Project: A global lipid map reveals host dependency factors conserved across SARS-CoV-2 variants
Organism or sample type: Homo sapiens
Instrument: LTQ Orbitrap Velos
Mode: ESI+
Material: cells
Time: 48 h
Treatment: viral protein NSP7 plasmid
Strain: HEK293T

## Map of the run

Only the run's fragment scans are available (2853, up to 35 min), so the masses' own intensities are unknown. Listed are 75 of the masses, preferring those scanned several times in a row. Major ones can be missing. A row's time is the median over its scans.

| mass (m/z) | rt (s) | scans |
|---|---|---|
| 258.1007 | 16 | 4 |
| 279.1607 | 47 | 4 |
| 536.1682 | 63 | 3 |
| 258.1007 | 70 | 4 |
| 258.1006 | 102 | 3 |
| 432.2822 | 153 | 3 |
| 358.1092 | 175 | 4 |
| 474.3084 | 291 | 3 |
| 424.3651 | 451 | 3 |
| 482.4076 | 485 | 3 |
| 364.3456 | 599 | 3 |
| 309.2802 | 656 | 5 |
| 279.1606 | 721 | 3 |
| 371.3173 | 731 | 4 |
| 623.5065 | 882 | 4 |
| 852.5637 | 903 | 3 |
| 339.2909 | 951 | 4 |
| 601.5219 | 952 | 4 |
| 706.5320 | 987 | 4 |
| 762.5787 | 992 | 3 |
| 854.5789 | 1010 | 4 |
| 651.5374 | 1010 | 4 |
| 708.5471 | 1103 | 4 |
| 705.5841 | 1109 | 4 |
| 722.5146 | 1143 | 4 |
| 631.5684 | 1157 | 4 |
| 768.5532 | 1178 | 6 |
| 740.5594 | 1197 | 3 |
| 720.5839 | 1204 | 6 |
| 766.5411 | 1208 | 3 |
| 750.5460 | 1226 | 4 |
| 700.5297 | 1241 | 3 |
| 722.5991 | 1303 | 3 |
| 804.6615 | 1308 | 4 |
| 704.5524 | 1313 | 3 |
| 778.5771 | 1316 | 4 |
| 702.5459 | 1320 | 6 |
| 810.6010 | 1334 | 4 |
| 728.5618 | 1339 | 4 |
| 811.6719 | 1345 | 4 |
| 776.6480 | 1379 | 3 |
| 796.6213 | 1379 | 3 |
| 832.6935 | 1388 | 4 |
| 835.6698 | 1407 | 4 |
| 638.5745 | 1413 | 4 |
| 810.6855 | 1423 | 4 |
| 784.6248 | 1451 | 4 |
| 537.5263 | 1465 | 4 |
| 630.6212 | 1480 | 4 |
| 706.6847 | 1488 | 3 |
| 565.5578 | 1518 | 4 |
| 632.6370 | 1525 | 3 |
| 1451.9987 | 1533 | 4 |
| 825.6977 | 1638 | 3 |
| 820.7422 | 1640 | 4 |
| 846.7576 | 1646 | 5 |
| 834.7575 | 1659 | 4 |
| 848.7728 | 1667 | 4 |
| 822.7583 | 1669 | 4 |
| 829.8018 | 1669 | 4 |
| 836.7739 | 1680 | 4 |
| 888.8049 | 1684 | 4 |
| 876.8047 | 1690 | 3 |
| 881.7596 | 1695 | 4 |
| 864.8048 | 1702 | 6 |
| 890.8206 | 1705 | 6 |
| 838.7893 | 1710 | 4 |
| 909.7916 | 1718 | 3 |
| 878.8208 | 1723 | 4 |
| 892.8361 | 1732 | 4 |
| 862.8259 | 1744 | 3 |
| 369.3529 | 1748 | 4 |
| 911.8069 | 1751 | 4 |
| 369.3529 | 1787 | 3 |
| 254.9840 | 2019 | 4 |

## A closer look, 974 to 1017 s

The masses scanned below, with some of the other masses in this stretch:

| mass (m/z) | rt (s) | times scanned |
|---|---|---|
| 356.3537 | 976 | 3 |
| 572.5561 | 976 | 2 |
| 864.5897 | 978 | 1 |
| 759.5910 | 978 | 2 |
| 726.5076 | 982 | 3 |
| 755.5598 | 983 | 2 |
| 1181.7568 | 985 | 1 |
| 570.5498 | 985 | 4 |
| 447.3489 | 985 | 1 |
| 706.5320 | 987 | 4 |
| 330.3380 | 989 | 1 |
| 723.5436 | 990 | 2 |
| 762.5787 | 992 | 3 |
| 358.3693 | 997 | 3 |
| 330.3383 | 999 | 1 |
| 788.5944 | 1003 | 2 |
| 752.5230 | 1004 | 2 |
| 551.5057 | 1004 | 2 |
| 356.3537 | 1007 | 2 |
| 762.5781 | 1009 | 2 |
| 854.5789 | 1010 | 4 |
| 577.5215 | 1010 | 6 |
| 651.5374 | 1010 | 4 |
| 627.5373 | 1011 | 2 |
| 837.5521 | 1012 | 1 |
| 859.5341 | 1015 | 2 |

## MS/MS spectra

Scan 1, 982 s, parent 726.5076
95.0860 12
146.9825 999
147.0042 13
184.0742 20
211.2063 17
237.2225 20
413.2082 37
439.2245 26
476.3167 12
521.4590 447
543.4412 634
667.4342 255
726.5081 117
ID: Ion C38H74NNaO8P+, likely [M+Na]+ of C38H74NO8P; structure open. Class: Glycerophospholipids.
Peak formulas, by exact mass:
  146.9825 = C2H5NaO4P+
  521.4590 = C33H61O4+
  543.4412 = C33H60NaO4+
  667.4342 = C35H65NaO8P+ (loss of C3H9N)
  726.5081 = precursor

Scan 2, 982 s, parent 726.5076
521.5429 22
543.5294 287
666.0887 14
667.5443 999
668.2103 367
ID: Ion formula probably C38H74NNaO8P+. A better scan would help confirm this. Much of the strong signal is not assigned to this ion.

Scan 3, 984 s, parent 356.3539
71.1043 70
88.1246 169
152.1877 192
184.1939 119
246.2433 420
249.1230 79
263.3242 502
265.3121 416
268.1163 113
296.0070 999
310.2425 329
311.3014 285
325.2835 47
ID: The ion is C22H46NO2+. Much of the strong signal is not assigned to this ion.

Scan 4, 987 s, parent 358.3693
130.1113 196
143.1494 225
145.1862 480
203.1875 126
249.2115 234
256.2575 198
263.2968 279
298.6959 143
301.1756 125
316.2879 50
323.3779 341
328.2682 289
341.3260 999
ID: Ion formula probably C22H48NO2+. Much of the strong signal is not assigned to this ion.

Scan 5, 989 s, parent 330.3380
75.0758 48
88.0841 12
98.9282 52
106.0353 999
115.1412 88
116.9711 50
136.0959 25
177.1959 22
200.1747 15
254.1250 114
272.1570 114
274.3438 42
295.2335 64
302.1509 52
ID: Ion formula probably C20H44NO2+. Much of the strong signal is not assigned to this ion.

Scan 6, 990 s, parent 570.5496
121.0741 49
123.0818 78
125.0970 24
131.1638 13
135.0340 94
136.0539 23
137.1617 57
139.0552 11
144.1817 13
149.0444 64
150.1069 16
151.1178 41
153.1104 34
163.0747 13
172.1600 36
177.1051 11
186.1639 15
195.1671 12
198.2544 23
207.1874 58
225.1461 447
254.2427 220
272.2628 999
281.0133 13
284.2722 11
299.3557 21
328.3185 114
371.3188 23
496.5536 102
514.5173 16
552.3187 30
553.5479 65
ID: Ion formula probably C35H72NO4+. A better scan would help confirm this. Much of the strong signal is not assigned to this ion.

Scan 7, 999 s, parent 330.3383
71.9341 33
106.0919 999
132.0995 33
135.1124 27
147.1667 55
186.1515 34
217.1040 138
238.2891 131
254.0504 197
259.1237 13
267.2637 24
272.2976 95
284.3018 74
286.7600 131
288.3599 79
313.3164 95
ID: Ion formula probably C20H44NO2+. Much of the strong signal is not assigned to this ion.

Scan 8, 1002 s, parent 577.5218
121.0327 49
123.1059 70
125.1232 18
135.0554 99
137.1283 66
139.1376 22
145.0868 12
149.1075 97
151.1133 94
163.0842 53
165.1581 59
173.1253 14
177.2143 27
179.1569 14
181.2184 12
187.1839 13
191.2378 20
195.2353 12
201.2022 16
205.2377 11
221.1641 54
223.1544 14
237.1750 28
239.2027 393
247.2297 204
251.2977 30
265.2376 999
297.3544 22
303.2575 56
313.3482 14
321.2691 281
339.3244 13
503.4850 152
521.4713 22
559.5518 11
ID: Ion formula probably C37H69O4+. A better scan would help confirm this. Much of the strong signal is not assigned to this ion.

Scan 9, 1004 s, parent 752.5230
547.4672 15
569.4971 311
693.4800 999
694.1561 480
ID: The ion is C40H76NNaO8P+. A better scan would help confirm this.

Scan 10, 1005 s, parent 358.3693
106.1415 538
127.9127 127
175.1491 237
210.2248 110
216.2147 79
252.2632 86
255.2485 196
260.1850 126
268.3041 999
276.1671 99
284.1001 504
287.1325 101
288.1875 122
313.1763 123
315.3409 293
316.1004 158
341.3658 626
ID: Ion formula probably C22H48NO2+. Much of the strong signal is not assigned to this ion.

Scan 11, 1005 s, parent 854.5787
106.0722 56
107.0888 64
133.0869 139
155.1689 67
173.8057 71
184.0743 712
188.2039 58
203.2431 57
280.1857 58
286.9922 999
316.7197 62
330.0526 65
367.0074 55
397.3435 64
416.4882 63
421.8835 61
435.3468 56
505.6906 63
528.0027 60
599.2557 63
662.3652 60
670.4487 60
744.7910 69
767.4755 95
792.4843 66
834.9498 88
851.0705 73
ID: Ion formula probably C43H85NO13P+.

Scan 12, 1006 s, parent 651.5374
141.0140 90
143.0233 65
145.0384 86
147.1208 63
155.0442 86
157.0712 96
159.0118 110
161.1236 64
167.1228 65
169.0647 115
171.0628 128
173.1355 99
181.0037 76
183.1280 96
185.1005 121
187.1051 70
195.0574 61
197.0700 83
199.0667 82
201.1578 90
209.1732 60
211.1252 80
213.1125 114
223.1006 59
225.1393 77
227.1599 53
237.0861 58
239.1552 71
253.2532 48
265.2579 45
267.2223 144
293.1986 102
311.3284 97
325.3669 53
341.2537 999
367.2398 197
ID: Ion formula probably C43H71O4+. A better scan would help confirm this. Much of the strong signal is not assigned to this ion.

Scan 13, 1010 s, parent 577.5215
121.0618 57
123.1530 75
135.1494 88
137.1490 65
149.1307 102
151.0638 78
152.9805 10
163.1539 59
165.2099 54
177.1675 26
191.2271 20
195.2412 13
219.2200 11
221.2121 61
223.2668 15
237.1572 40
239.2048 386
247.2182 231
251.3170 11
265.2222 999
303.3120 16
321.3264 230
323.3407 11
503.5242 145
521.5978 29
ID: Ion formula probably C37H69O4+. Much of the strong signal is not assigned to this ion.

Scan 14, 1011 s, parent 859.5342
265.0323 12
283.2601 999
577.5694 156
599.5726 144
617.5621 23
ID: Ion formula probably C43H81NaO13P+. A better scan would help confirm this. Much of the strong signal is not assigned to this ion.

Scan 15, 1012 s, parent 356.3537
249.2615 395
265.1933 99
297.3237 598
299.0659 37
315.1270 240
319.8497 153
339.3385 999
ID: The ion is C22H46NO2+. Much of the strong signal is not assigned to this ion.

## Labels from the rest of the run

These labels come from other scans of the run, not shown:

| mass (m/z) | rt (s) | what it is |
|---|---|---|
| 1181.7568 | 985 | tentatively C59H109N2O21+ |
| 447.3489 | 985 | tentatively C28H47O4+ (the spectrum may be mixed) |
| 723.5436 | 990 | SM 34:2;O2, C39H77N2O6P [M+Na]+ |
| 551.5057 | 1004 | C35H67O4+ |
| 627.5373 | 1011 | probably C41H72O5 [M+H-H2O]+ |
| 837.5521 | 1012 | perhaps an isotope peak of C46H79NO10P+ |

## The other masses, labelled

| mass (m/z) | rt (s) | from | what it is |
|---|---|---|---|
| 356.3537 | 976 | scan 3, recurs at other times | probably C22H46NO2+ (the spectrum may be mixed) (perhaps background, or a peak's tail) |
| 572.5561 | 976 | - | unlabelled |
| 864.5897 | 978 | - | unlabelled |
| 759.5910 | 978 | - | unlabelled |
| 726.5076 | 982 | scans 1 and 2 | probably C38H74NO8P [M+Na]+ |
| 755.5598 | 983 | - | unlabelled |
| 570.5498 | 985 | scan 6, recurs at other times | tentatively C35H72NO4+ (the spectrum may be mixed) (perhaps background, or a peak's tail) |
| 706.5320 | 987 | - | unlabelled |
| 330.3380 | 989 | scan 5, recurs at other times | tentatively C20H44NO2+ (the spectrum may be mixed) (perhaps background, or a peak's tail) |
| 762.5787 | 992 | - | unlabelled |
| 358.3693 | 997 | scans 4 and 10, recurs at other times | tentatively C22H48NO2+ (the spectrum may be mixed) (perhaps background, or a peak's tail) |
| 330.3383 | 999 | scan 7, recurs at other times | tentatively C20H44NO2+ (the spectrum may be mixed) (perhaps background, or a peak's tail) |
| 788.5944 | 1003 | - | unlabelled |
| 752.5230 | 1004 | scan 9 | probably C40H76NNaO8P+ |
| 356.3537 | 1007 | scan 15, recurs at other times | probably C22H46NO2+ (the spectrum may be mixed) (perhaps background, or a peak's tail) |
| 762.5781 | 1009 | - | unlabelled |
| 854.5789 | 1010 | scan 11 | tentatively C43H85NO13P+ |
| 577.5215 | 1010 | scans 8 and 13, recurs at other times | tentatively C37H69O4+ (the spectrum may be mixed) (perhaps background, or a peak's tail) |
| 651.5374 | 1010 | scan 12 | tentatively C43H71O4+ (the spectrum may be mixed) |
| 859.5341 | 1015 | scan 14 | tentatively C43H81NaO13P+ (the spectrum may be mixed) |